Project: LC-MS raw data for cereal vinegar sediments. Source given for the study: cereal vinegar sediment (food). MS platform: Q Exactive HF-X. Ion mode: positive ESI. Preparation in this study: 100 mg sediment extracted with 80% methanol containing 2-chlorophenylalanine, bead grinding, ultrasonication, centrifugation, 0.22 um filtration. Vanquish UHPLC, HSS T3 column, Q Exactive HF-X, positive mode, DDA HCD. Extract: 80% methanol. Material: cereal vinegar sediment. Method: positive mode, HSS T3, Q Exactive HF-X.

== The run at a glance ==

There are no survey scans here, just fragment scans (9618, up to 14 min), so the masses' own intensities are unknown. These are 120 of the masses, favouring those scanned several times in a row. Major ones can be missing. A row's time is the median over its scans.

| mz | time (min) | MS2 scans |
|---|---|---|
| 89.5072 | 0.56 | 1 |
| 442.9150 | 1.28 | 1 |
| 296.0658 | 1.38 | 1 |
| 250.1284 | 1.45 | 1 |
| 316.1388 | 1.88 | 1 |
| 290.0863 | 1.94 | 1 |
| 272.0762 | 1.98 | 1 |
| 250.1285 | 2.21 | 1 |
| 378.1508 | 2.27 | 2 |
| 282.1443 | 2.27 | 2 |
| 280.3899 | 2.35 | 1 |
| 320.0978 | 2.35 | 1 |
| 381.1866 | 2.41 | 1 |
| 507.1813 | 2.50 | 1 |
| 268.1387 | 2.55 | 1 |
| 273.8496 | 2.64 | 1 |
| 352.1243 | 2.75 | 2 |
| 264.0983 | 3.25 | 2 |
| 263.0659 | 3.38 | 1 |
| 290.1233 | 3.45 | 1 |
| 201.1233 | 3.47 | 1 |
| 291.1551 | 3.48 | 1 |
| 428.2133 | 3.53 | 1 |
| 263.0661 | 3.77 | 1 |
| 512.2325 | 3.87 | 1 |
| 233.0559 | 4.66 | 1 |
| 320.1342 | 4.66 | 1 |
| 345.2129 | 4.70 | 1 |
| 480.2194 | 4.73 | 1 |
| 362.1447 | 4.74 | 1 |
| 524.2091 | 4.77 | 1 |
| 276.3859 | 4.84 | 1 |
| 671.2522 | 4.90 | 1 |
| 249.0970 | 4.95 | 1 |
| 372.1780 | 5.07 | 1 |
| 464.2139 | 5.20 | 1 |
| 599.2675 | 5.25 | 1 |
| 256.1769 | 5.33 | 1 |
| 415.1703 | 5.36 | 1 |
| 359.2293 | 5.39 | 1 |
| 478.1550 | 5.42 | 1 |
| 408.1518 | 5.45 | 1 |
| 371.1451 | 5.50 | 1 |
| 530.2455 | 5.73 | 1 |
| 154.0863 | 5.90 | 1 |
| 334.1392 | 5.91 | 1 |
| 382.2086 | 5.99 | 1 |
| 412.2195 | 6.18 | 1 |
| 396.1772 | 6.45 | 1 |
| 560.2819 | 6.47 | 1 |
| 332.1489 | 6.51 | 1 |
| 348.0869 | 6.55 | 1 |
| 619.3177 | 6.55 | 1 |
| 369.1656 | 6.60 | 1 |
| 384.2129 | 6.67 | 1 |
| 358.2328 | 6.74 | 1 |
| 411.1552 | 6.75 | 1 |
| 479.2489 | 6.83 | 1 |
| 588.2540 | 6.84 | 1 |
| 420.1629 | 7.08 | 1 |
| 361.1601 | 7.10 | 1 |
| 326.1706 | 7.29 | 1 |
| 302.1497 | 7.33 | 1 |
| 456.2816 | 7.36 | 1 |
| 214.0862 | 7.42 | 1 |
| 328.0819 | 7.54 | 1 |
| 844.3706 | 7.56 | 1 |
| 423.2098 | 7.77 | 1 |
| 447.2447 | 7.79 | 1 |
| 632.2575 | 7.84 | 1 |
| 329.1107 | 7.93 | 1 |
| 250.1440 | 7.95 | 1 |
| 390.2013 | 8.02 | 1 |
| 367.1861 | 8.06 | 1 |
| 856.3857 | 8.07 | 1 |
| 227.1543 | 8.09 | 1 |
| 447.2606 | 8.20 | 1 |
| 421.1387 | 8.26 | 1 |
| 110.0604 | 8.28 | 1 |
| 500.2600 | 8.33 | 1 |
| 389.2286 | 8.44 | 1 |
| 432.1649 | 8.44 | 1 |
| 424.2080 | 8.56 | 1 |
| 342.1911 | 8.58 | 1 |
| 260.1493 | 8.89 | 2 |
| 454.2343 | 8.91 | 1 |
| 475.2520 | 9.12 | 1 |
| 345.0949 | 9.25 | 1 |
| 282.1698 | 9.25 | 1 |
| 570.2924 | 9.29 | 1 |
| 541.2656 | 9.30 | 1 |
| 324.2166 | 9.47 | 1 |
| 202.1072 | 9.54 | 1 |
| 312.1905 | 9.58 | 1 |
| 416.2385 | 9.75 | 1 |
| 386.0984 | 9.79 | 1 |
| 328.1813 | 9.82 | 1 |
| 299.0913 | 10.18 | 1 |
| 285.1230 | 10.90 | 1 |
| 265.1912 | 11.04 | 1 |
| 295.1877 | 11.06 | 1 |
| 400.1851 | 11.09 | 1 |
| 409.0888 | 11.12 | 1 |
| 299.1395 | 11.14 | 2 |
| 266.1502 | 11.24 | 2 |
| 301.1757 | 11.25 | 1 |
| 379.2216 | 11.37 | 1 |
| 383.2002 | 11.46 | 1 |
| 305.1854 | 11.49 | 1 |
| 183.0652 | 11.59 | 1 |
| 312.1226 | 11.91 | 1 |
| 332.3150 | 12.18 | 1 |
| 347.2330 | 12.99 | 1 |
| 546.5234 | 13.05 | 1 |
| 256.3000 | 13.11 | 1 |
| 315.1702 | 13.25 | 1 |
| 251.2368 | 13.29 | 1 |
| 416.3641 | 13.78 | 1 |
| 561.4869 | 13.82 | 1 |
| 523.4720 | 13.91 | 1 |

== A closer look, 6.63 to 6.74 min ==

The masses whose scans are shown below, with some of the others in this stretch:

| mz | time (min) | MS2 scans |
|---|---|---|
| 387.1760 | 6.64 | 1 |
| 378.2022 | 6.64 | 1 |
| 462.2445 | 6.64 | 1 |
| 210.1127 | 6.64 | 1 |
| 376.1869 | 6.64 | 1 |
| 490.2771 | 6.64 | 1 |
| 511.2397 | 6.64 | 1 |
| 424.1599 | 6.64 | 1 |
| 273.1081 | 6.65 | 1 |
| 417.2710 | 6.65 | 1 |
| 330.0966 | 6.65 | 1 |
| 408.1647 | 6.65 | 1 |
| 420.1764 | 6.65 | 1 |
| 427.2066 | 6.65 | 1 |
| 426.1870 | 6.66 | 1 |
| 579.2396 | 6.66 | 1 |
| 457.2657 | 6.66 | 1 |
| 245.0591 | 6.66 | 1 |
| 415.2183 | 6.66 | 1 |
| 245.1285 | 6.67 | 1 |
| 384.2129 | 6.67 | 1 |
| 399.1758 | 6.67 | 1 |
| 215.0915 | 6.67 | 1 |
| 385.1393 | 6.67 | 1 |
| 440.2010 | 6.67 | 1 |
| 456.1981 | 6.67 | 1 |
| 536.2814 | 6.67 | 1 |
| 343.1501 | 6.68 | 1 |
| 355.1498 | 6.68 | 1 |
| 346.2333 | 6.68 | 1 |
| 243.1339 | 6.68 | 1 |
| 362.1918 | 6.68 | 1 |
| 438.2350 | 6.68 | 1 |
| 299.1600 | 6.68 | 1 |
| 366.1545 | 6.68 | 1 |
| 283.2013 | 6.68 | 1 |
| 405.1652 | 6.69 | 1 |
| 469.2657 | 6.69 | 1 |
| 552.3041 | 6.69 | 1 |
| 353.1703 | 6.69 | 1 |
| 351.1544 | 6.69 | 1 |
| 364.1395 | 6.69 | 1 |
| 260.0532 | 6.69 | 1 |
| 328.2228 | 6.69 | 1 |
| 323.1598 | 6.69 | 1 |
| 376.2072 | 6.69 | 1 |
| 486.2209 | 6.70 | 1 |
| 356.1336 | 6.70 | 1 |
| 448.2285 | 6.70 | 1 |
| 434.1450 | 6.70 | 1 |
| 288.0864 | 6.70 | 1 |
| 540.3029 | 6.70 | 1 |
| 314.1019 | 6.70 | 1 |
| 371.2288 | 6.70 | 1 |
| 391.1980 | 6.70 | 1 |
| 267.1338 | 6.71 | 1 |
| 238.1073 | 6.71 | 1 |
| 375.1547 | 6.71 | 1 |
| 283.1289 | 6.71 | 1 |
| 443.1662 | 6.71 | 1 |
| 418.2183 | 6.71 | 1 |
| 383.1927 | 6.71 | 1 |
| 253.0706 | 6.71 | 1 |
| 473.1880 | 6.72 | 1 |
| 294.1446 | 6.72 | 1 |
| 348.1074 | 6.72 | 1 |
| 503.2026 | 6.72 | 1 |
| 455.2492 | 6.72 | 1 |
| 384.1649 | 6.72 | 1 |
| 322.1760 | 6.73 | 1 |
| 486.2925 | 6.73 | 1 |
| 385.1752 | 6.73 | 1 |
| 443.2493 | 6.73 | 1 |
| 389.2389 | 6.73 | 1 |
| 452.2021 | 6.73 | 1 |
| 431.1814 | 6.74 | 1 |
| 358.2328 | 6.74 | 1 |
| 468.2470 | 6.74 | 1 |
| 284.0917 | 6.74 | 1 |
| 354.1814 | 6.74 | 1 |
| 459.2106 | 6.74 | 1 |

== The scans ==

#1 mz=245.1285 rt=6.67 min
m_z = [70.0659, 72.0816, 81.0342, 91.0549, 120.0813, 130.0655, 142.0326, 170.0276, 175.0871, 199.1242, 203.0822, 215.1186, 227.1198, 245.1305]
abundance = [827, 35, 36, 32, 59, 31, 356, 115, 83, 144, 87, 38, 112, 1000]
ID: C14H17N2O2+; most likely C14H16N2O2 as [M+H]+. No structure assigned. Likely class: Carboxylic acids and derivatives.
Peak assignments:
  70.0659: C4H8N+ (loss of C10H9NO2)
  72.0816: C4H10N+ (loss of C10H7NO2)
  81.0342: C5H5O+ (loss of C9H12N2O)
  120.0813: C8H10N+ (loss of C6H7NO2)
  175.0871: C10H11N2O+ (loss of C4H6O)
  199.1242: C13H15N2+ (loss of CH2O2)
  203.0822: C11H11N2O2+ (loss of C3H6)
  215.1186: C13H15N2O+ (loss of CH2O)
  227.1198: C14H15N2O+ (loss of H2O)
  245.1305: precursor
Structure candidates for C14H16N2O2 [M+H]+, most likely first:
  cyclo(L-Phe-D-Pro), O=C1NC(Cc2ccccc2)C(=O)N2CCCC12: 43%
  other: 57%

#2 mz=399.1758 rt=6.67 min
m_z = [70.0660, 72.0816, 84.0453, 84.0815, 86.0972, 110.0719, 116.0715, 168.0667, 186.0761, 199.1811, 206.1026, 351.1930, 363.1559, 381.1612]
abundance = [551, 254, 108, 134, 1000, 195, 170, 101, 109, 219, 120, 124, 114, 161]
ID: Mass differences fit 2 H2O to 363.1559. Formula candidates: C18H27N2O8+ 0.90. If right, neutral C18H26N2O8, [M+H]+. If C18H27N2O8+: peaks explained: 363.1559 C18H23N2O6+, 206.1026 C8H16NO5+, 199.1811 C11H23N2O+, 186.0761 C8H12NO4+, 168.0667 C8H10NO3+, 116.0715 C5H10NO2+, 86.0972 C5H12N+, 84.0815 C5H10N+, 84.0453 C4H6NO+, 72.0816 C4H10N+, 70.0660 C4H8N+. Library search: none.

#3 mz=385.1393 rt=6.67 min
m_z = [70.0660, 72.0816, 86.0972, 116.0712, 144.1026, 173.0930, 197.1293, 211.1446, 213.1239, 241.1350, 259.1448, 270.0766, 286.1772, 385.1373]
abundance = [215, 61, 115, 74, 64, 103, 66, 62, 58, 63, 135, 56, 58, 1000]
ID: By mass alone: 173.0930 C7H13N2O3+, 144.1026 C7H14NO2+, 116.0712 C5H10NO2+, 86.0972 C5H12N+, 72.0816 C4H10N+, 70.0660 C4H8N+. Often a marker: 86.0972 (leucine or isoleucine immonium), 70.0660 (proline immonium); isomers are possible. Formula: undetermined. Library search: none.

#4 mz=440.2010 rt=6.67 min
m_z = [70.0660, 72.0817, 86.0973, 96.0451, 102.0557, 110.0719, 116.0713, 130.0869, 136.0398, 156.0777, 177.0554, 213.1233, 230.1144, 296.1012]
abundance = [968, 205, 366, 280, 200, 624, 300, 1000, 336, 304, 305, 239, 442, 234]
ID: By mass alone: 156.0777 C6H10N3O2+, 130.0869 C6H12NO2+, 116.0713 C5H10NO2+, 110.0719 C5H8N3+, 102.0557 C4H8NO2+, 96.0451 C5H6NO+, 86.0973 C5H12N+, 72.0817 C4H10N+, 70.0660 C4H8N+. Often a marker: 110.0719 (histidine immonium), 86.0973 (leucine or isoleucine immonium), 70.0660 (proline immonium); isomers are possible. Formula: undetermined. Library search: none.

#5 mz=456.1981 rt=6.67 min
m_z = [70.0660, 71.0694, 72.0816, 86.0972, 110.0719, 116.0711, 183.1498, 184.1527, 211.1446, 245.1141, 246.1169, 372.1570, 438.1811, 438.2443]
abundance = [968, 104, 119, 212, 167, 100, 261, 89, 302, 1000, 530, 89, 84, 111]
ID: By mass alone: 116.0711 C5H10NO2+, 110.0719 C5H8N3+, 86.0972 C5H12N+, 72.0816 C4H10N+, 70.0660 C4H8N+. Often a marker: 110.0719 (histidine immonium), 86.0972 (leucine or isoleucine immonium), 70.0660 (proline immonium); isomers are possible. Formula candidates: C20H30N3O9+ 0.09. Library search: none.

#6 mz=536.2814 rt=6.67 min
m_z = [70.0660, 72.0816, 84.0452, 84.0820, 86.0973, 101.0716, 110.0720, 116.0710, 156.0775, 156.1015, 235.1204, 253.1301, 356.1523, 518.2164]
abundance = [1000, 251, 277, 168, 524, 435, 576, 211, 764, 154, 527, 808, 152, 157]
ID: By mass alone: 156.0775 C6H10N3O2+, 116.0710 C5H10NO2+, 110.0720 C5H8N3+, 101.0716 C4H9N2O+, 86.0973 C5H12N+, 84.0452 C4H6NO+, 72.0816 C4H10N+, 70.0660 C4H8N+. Often a marker: 110.0720 (histidine immonium), 86.0973 (leucine or isoleucine immonium), 84.0452 (glutamate or glutamine fragment); isomers are possible. Formula: undetermined. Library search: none.

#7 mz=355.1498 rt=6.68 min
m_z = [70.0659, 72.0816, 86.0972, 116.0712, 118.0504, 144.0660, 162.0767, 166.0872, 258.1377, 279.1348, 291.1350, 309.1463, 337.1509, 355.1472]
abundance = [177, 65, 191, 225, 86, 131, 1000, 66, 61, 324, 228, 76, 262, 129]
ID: C16H23N2O7+; most likely C16H22N2O7 as [M+H]+. No structure assigned. Likely class: Carboxylic acids and derivatives.
Peak assignments:
  70.0659: C4H8N+
  72.0816: C4H10N+
  86.0972: C5H12N+
  116.0712: C5H10NO2+
  118.0504: C4H8NO3+
  144.0660: C6H10NO3+
  162.0767: C6H12NO4+ (loss of C10H11NO3)
  166.0872: C9H12NO2+ (loss of C7H11NO5)
  279.1348: C14H19N2O4+ (loss of C2H4O3)
  291.1350: C15H19N2O4+ (loss of CH2O2 + H2O)
  309.1463: C15H21N2O5+ (loss of CH2O2)

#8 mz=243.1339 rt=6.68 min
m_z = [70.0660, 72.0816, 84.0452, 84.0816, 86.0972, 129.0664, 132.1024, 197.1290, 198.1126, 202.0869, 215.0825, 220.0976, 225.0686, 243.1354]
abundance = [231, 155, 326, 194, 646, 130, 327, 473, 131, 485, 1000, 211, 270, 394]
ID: The ion is C11H19N2O4+.
Peak assignments:
  70.0660: C4H8N+ (loss of C7H11NO4)
  72.0816: C4H10N+ (loss of C7H9NO4)
  84.0452: C4H6NO+ (loss of C7H13NO3)
  84.0816: C5H10N+ (loss of C6H9NO4)
  86.0972: C5H12N+ (loss of C6H7NO4)
  129.0664: C5H9N2O2+ (loss of C6H10O2)
  132.1024: C6H14NO2+ (loss of C5H5NO2)
  197.1290: C10H17N2O2+ (loss of CH2O2)
  198.1126: C10H16NO3+ (loss of CH3NO)
  243.1354: precursor

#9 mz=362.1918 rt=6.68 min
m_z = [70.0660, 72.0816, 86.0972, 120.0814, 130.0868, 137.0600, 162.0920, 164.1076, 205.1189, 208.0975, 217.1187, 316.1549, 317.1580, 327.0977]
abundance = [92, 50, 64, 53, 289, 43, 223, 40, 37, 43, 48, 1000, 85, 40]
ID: Ion formula probably C15H28N3O7+. A better scan would help confirm this. Some main peaks are unassigned, so the spectrum may be mixed.

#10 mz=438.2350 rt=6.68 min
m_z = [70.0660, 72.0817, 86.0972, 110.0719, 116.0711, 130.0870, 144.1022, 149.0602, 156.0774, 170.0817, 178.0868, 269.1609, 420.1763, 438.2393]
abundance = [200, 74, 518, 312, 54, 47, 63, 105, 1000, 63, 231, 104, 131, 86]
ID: Ion formula probably C20H32N5O6+.
Peak assignments:
  70.0660: C4H8N+
  72.0817: C4H10N+
  86.0972: C5H12N+
  110.0719: C5H8N3+
  116.0711: C5H10NO2+
  130.0870: C6H12NO2+
  144.1022: C7H14NO2+
  149.0602: C9H9O2+
  156.0774: C6H10N3O2+
  170.0817: C8H12NO3+
  178.0868: C10H12NO2+
  438.2393: precursor

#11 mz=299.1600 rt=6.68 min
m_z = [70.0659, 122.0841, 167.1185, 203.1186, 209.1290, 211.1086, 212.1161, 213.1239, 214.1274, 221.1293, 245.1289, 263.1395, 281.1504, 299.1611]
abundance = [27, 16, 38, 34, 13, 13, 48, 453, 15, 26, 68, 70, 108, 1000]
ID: The ion is C14H23N2O5+.
Peak assignments:
  70.0659: C4H8N+
  167.1185: C9H15N2O+ (loss of C5H8O4)
  203.1186: C12H15N2O+
  212.1161: C10H16N2O3+•
  213.1239: C10H17N2O3+ (loss of C4H6O2)
  221.1293: C12H17N2O2+ (loss of C2H6O3)
  245.1289: C14H17N2O2+ (loss of 3 H2O)
  263.1395: C14H19N2O3+ (loss of 2 H2O)
  281.1504: C14H21N2O4+ (loss of H2O)
  299.1611: precursor

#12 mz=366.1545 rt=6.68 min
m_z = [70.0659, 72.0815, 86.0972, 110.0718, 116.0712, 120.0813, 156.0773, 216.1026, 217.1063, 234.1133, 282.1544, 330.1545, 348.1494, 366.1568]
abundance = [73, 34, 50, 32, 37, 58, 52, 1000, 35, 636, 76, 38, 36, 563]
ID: C18H24NO7+; most likely C18H23NO7 as [M+H]+. No structure assigned.
Peak assignments:
  70.0659: C4H8N+
  86.0972: C5H12N+
  120.0813: C8H10N+
  216.1026: C13H14NO2+ (loss of C5H10O5)
  234.1133: C13H16NO3+ (loss of C5H8O4)
  366.1568: precursor

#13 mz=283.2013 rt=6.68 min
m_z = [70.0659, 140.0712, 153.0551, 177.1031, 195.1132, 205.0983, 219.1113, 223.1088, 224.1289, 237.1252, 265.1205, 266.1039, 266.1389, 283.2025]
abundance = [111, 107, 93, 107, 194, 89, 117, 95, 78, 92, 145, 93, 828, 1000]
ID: Ion formula probably C15H27N2O3+. The call may need more than this one scan.

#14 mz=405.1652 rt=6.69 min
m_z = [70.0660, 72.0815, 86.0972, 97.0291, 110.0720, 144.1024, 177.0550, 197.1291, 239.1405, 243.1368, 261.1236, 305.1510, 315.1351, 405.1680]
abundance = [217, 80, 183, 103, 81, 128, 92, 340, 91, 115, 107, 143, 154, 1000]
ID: Formula candidates: C20H25N2O7+ 0.51. If right, neutral C20H24N2O7, [M+H]+. If C20H25N2O7+: peaks explained: 315.1351 C17H19N2O4+, 305.1510 C16H21N2O4+, 261.1236 C14H17N2O3+, 239.1405 C12H19N2O3+, 197.1291 C10H17N2O2+, 177.0550 C10H9O3+, 144.1024 C7H14NO2+, 97.0291 C5H5O2+, 86.0972 C5H12N+, 72.0815 C4H10N+, 70.0660 C4H8N+. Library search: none.

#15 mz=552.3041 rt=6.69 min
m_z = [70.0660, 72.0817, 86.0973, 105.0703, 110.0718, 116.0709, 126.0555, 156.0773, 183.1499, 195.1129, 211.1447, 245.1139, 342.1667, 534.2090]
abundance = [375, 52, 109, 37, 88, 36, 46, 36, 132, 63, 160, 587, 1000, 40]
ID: C26H42N5O8+; most likely C26H41N5O8 as [M+H]+. No structure assigned. Likely class: Polypeptides.
Peak assignments:
  70.0660: C4H8N+
  72.0817: C4H10N+
  86.0973: C5H12N+
  110.0718: C5H8N3+
  126.0555: C6H8NO2+
  183.1499: C10H19N2O+
  195.1129: C10H15N2O2+
  211.1447: C11H19N2O2+
  245.1139: C10H17N2O5+
  342.1667: C15H24N3O6+

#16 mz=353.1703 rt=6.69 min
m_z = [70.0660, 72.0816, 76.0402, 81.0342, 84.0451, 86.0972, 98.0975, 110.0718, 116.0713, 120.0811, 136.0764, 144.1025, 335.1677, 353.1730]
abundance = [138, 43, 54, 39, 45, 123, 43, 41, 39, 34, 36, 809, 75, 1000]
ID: C17H25N2O6+; most likely C17H24N2O6 as [M+H]+. No structure assigned.
Peak assignments:
  70.0660: C4H8N+
  72.0816: C4H10N+
  76.0402: C2H6NO2+
  81.0342: C5H5O+
  84.0451: C4H6NO+
  86.0972: C5H12N+
  98.0975: C6H12N+
  116.0713: C5H10NO2+
  120.0811: C8H10N+
  136.0764: C8H10NO+
  144.1025: C7H14NO2+
  353.1730: precursor

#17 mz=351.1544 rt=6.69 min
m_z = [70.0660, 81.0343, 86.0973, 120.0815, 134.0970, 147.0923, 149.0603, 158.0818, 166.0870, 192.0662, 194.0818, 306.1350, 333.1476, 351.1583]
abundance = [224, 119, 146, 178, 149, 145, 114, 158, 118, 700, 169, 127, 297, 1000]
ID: Ion formula probably C17H23N2O6+.
Peak assignments:
  70.0660: C4H8N+
  81.0343: C5H5O+
  86.0973: C5H12N+
  120.0815: C8H10N+
  134.0970: C9H12N+
  147.0923: C9H11N2+
  149.0603: C9H9O2+
  158.0818: C7H12NO3+ (loss of C10H11NO3)
  166.0870: C9H12NO2+ (loss of C8H11NO4)
  192.0662: C10H10NO3+ (loss of C7H13NO3)
  194.0818: C10H12NO3+ (loss of C7H11NO3)
  306.1350: C16H20NO5+ (loss of CH3NO)
  351.1583: precursor

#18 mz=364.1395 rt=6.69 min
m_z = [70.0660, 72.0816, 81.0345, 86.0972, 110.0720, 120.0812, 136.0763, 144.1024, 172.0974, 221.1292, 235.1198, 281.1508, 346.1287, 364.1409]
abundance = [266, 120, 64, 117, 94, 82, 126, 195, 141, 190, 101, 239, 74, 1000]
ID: Ion formula probably C18H22NO7+. A better scan would help confirm this.
Peak assignments:
  70.0660: C4H8N+
  72.0816: C4H10N+
  81.0345: C5H5O+
  86.0972: C5H12N+
  120.0812: C8H10N+
  136.0763: C8H10NO+
  144.1024: C7H14NO2+
  172.0974: C8H14NO3+ (loss of C10H8O4)
  364.1409: precursor

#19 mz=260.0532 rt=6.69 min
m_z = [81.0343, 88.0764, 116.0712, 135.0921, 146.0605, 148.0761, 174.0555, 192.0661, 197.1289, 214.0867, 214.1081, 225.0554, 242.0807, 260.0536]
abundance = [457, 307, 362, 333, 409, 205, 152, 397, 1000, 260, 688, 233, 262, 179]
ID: The ion is C11H11NNaO5+. Another ion of the same compound would help confirm this. Some main peaks are unassigned, so the spectrum may be mixed.

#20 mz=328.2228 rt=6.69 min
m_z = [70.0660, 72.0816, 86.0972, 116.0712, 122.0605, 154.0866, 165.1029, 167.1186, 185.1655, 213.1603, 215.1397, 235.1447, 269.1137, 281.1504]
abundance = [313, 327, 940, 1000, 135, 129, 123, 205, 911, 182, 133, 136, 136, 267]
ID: C16H30N3O4+; most likely C16H29N3O4 as [M+H]+. No structure assigned.
Peak assignments:
  70.0660: C4H8N+
  72.0816: C4H10N+
  86.0972: C5H12N+
  116.0712: C5H10NO2+
  122.0605: C7H8NO+
  154.0866: C8H12NO2+ (loss of C8H18N2O2)
  165.1029: C9H13N2O+ (loss of C7H17NO3)
  167.1186: C9H15N2O+ (loss of C7H15NO3)
  185.1655: C10H21N2O+ (loss of C6H9NO3)
  213.1603: C11H21N2O2+ (loss of C5H9NO2)
  215.1397: C10H19N2O3+ (loss of C6H11NO)
  235.1447: C13H19N2O2+
Structure candidates for C16H29N3O4 [M+H]+, most likely first:
  Leu-Val-Pro, CC(C)CC(N)C(=O)NC(C(=O)N1CCCC1C(=O)O)C(C)C: 6%
  Ile-Val-Pro, CCC(C)C(N)C(=O)NC(C(=O)N1CCCC1C(=O)O)C(C)C: 6%
  other: 88%

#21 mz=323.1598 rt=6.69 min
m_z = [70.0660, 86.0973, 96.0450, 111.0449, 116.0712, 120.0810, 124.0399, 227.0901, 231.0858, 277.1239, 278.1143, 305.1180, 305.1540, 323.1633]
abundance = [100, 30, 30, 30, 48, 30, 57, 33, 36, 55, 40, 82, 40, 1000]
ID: The ion is C16H23N2O5+. Another ion of the same compound would help confirm this.
Peak assignments:
  70.0660: C4H8N+
  86.0973: C5H12N+
  96.0450: C5H6NO+
  111.0449: C6H7O2+
  116.0712: C5H10NO2+
  120.0810: C8H10N+
  124.0399: C6H6NO2+ (loss of C10H17NO3)
  323.1633: precursor

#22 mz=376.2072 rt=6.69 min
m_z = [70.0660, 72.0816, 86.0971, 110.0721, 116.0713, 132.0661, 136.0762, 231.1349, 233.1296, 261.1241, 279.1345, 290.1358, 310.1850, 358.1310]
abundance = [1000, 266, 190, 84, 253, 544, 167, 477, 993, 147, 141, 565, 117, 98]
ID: By mass alone: 136.0762 C8H10NO+, 132.0661 C5H10NO3+, 116.0713 C5H10NO2+, 110.0721 C5H8N3+, 86.0971 C5H12N+, 72.0816 C4H10N+, 70.0660 C4H8N+. Often a marker: 136.0762 (tyrosine immonium), 86.0971 (leucine or isoleucine immonium), 70.0660 (proline immonium); isomers are possible. Formula candidates: C16H30N3O7+ 0.30. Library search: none.

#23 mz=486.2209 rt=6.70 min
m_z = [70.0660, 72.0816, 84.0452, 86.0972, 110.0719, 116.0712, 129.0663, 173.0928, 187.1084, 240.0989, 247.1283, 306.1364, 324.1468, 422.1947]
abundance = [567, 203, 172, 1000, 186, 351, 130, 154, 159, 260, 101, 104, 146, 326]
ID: By mass alone: 173.0928 C7H13N2O3+, 129.0663 C5H9N2O2+, 116.0712 C5H10NO2+, 110.0719 C5H8N3+, 86.0972 C5H12N+, 84.0452 C4H6NO+, 72.0816 C4H10N+, 70.0660 C4H8N+. Often a marker: 110.0719 (histidine immonium), 86.0972 (leucine or isoleucine immonium), 84.0452 (glutamate or glutamine fragment); isomers are possible. Formula candidates: C23H33N3NaO7+ 0.12. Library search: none.

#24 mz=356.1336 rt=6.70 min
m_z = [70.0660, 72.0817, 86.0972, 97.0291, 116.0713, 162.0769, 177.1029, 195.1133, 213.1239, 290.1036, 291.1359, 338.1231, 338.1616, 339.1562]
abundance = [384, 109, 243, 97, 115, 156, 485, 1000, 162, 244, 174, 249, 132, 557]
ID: By mass alone: 162.0769 C6H12NO4+, 116.0713 C5H10NO2+, 97.0291 C5H5O2+, 86.0972 C5H12N+, 72.0817 C4H10N+, 70.0660 C4H8N+. Often a marker: 86.0972 (leucine or isoleucine immonium), 70.0660 (proline immonium); isomers are possible. Formula: undetermined. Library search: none.

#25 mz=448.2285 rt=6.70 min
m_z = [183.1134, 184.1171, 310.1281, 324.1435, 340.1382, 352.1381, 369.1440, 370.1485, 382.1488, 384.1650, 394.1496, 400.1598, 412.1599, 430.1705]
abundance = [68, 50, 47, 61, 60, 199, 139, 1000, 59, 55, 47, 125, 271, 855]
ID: The ion is C22H31N4O6+. What was isolated is the M+1 isotope of that ion.

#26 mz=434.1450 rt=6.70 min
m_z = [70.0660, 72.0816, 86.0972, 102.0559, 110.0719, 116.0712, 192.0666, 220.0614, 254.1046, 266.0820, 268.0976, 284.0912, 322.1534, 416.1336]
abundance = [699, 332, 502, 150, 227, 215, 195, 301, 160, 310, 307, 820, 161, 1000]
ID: By mass alone: 116.0712 C5H10NO2+, 110.0719 C5H8N3+, 102.0559 C4H8NO2+, 86.0972 C5H12N+, 72.0816 C4H10N+, 70.0660 C4H8N+. Often a marker: 110.0719 (histidine immonium), 86.0972 (leucine or isoleucine immonium), 70.0660 (proline immonium); isomers are possible. Formula: undetermined. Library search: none.

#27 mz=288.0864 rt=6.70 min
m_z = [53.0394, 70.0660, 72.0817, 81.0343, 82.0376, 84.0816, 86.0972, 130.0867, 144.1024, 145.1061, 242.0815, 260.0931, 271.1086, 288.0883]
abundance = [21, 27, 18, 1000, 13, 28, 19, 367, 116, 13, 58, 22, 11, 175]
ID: Ion formula probably C15H14NO5+.
Peak assignments:
  81.0343: C5H5O+
  242.0815: C14H12NO3+ (loss of CH2O2)
  288.0883: precursor

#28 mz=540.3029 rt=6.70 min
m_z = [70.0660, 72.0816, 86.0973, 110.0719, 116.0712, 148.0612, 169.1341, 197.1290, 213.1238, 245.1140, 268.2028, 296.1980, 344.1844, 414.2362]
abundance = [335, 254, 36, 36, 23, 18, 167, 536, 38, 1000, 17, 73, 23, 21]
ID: C25H42N5O8+; most likely C25H41N5O8 as [M+H]+. No structure assigned.
Peak assignments:
  70.0660: C4H8N+
  72.0816: C4H10N+
  169.1341: C9H17N2O+
  197.1290: C10H17N2O2+
  245.1140: C10H17N2O5+
  296.1980: C15H26N3O3+
Structure candidates for C25H41N5O8 [M+H]+, most likely first:
  CC(C)C(N)C(=O)N1CCCC1C(=O)NC(C(=O)N1CCCC1C(=O)NC(CCC(=O)O)C(=O)O)C(C)C (in silico): 17%
  other: 83%

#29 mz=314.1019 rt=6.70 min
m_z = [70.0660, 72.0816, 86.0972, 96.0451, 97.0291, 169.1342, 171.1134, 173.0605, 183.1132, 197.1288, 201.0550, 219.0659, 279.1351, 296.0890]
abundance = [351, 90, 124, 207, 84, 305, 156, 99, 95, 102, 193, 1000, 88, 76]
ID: C17H16NO5+; most likely C17H15NO5 as [M+H]+. No structure assigned.
Peak assignments:
  70.0660: C4H8N+
  96.0451: C5H6NO+
  97.0291: C5H5O2+
  173.0605: C11H9O2+ (loss of C6H7NO3)
  201.0550: C12H9O3+ (loss of C5H7NO2)
  219.0659: C12H11O4+ (loss of C5H5NO)

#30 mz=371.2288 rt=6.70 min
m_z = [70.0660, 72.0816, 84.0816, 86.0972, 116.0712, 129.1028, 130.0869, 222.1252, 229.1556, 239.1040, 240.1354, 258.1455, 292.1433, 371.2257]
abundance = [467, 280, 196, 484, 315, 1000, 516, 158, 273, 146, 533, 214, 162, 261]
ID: C17H31N4O5+; most likely C17H30N4O5 as [M+H]+. No structure assigned.
Peak assignments:
  70.0660: C4H8N+
  72.0816: C4H10N+
  84.0816: C5H10N+
  86.0972: C5H12N+
  116.0712: C5H10NO2+
  129.1028: C6H13N2O+
  130.0869: C6H12NO2+
  222.1252: C11H16N3O2+ (loss of C6H15NO3)
  229.1556: C11H21N2O3+ (loss of C6H10N2O2)
  239.1040: C11H15N2O4+ (loss of C6H16N2O)
  240.1354: C11H18N3O3+ (loss of C6H13NO2)
  258.1455: C11H20N3O4+ (loss of C6H11NO)
  292.1433: C15H20N2O4+•

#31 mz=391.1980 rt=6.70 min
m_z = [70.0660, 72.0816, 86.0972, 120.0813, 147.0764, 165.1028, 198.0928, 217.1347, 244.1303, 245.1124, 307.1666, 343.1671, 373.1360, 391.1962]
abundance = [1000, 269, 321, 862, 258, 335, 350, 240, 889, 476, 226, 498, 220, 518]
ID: By mass alone: 165.1028 C9H13N2O+, 120.0813 C8H10N+, 86.0972 C5H12N+, 72.0816 C4H10N+, 70.0660 C4H8N+. Often a marker: 120.0813 (phenylalanine immonium), 86.0972 (leucine or isoleucine immonium), 70.0660 (proline immonium); isomers are possible. Formula candidates: C19H27N4O5+ 0.13. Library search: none.

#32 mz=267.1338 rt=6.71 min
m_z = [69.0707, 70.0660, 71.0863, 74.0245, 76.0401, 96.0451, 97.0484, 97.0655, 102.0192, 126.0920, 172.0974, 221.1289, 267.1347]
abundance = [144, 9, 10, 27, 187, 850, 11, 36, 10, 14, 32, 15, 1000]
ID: Ion formula probably C13H19N2O4+.
Peak assignments:
  69.0707: C5H9+ (loss of C8H10N2O4)
  76.0401: C2H6NO2+ (loss of C11H13NO2)
  96.0451: C5H6NO+ (loss of C8H13NO3)
  97.0655: C6H9O+ (loss of C7H10N2O3)
  267.1347: precursor

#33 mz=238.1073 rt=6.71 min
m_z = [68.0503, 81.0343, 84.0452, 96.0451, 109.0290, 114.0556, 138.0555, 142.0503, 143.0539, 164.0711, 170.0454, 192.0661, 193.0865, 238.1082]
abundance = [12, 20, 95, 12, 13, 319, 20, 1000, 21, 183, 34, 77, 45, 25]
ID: The ion is C12H16NO4+.
Peak assignments:
  84.0452: C4H6NO+ (loss of C8H10O3)
  114.0556: C5H8NO2+ (loss of C7H8O2)
  142.0503: C6H8NO3+ (loss of C6H8O)
  164.0711: C9H10NO2+ (loss of C3H6O2)
  192.0661: C10H10NO3+ (loss of C2H6O)
  193.0865: C11H13O3+ (loss of CH3NO)
  238.1082: precursor

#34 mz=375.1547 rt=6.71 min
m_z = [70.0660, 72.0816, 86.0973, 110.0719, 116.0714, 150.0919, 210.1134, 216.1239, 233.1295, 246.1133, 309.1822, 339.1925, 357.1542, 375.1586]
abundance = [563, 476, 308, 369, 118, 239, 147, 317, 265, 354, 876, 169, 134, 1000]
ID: Mass differences fit C5H7NO3 to 246.1133. By mass alone: 150.0919 C9H12NO+, 116.0714 C5H10NO2+, 110.0719 C5H8N3+, 86.0973 C5H12N+, 72.0816 C4H10N+, 70.0660 C4H8N+. Often a marker: 110.0719 (histidine immonium), 86.0973 (leucine or isoleucine immonium), 70.0660 (proline immonium); isomers are possible. Formula: undetermined. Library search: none.

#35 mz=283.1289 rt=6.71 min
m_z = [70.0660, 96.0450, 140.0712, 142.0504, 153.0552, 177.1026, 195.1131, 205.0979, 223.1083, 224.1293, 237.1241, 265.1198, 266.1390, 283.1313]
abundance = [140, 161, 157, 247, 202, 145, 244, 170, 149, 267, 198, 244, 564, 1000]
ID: Ion formula probably C13H19N2O5+.
Peak assignments:
  70.0660: C4H8N+
  96.0450: C5H6NO+ (loss of C8H13NO4)
  140.0712: C7H10NO2+ (loss of C6H9NO3)
  142.0504: C6H8NO3+ (loss of C7H11NO2)
  153.0552: C8H9O3+ (loss of C5H10N2O2)
  177.1026: C10H13N2O+ (loss of C3H6O4)
  195.1131: C10H15N2O2+ (loss of C3H4O3)
  205.0979: C11H13N2O2+ (loss of C2H6O3)
  223.1083: C11H15N2O3+ (loss of C2H4O2)
  224.1293: C12H18NO3+ (loss of CHNO2)
  237.1241: C12H17N2O3+ (loss of CH2O2)
  265.1198: C13H17N2O4+ (loss of H2O)
  283.1313: precursor

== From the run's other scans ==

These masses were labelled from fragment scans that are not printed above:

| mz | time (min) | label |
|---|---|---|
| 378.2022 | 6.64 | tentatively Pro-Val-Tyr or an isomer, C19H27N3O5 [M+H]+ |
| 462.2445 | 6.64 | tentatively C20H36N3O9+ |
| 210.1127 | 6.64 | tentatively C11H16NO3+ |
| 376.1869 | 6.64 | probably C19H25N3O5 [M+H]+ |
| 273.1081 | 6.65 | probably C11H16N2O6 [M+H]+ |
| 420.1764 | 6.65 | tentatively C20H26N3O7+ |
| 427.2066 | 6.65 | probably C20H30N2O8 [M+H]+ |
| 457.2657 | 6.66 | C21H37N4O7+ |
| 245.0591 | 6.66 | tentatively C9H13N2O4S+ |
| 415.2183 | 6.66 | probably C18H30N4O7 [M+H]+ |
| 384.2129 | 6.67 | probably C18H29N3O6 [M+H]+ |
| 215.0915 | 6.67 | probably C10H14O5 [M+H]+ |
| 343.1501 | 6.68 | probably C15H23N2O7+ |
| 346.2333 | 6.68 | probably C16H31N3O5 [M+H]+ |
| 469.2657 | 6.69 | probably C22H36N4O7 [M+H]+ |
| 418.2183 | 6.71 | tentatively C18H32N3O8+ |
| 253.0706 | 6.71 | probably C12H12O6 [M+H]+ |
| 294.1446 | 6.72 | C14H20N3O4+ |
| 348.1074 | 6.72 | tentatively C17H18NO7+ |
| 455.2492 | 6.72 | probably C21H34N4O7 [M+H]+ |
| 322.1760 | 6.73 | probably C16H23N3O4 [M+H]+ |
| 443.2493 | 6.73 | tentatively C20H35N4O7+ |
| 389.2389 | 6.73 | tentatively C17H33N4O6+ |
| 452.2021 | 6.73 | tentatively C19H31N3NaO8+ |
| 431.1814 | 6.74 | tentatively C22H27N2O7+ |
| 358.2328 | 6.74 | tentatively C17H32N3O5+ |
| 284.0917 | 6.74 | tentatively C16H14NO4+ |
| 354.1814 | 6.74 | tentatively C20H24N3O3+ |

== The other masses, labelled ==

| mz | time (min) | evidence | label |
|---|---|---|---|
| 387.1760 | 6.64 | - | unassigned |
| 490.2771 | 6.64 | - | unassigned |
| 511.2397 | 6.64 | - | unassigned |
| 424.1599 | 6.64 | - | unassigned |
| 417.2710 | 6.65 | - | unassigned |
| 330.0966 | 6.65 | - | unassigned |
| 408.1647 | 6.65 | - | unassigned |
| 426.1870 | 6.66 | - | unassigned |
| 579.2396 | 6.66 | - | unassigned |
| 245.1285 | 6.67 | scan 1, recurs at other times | probably C14H16N2O2 [M+H]+ (perhaps background, or a peak's tail) |
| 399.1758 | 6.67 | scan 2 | unassigned |
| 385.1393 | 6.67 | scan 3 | unassigned |
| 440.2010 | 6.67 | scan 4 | unassigned |
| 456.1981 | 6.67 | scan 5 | unassigned |
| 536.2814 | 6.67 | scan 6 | unassigned |
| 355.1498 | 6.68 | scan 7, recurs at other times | probably C16H22N2O7 [M+H]+ (perhaps background, or a peak's tail) |
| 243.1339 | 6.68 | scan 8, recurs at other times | C11H19N2O4+ (perhaps background, or a peak's tail) |
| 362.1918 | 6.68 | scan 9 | tentatively C15H28N3O7+ (the spectrum may be mixed) |
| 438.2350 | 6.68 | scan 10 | tentatively C20H32N5O6+ |
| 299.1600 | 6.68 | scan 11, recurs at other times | C14H23N2O5+ (perhaps background, or a peak's tail) |
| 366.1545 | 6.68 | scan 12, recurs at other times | probably C18H23NO7 [M+H]+ (perhaps background, or a peak's tail) |
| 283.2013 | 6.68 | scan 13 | tentatively C15H27N2O3+ |
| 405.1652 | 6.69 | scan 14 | unassigned |
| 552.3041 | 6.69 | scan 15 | probably C26H41N5O8 [M+H]+ |
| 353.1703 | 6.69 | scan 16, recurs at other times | probably C17H24N2O6 [M+H]+ (perhaps background, or a peak's tail) |
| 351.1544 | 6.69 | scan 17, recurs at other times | tentatively C17H23N2O6+ (perhaps background, or a peak's tail) |
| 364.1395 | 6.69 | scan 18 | tentatively C18H22NO7+ |
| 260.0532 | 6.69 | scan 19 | probably C11H11NNaO5+ (the spectrum may be mixed) |
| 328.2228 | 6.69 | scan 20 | probably C16H29N3O4 [M+H]+ |
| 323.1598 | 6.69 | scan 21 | probably C16H23N2O5+ |
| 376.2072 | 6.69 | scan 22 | unassigned |
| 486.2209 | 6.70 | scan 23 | unassigned |
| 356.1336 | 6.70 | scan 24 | unassigned |
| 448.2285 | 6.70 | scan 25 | perhaps an isotope peak of C22H31N4O6+ |
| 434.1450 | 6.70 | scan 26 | unassigned |
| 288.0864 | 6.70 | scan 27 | tentatively C15H14NO5+ |
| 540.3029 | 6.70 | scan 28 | probably C25H41N5O8 [M+H]+ |
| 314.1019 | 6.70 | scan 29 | probably C17H15NO5 [M+H]+ |
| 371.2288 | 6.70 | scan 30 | probably C17H30N4O5 [M+H]+ |
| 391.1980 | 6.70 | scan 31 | unassigned |
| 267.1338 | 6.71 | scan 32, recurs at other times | tentatively C13H19N2O4+ (perhaps background, or a peak's tail) |
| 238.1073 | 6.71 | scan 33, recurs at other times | C12H16NO4+ (perhaps background, or a peak's tail) |
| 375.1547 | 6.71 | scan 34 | unassigned |
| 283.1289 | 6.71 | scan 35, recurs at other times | tentatively C13H19N2O5+ (perhaps background, or a peak's tail) |
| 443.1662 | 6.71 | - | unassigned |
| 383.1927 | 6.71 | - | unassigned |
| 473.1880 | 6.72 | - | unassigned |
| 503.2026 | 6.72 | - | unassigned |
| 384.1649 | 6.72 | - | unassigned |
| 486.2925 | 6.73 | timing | probably [M+NH4]+ of the molecule that gives 469.2657 (C22H36N4O7) |
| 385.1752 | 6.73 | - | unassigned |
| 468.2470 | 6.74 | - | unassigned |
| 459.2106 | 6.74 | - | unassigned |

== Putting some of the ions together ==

- At 6.69 min, 2 masses probably come from one molecule, C22H36N4O7: 469.2657 [M+H]+ and 486.2925 [M+NH4]+.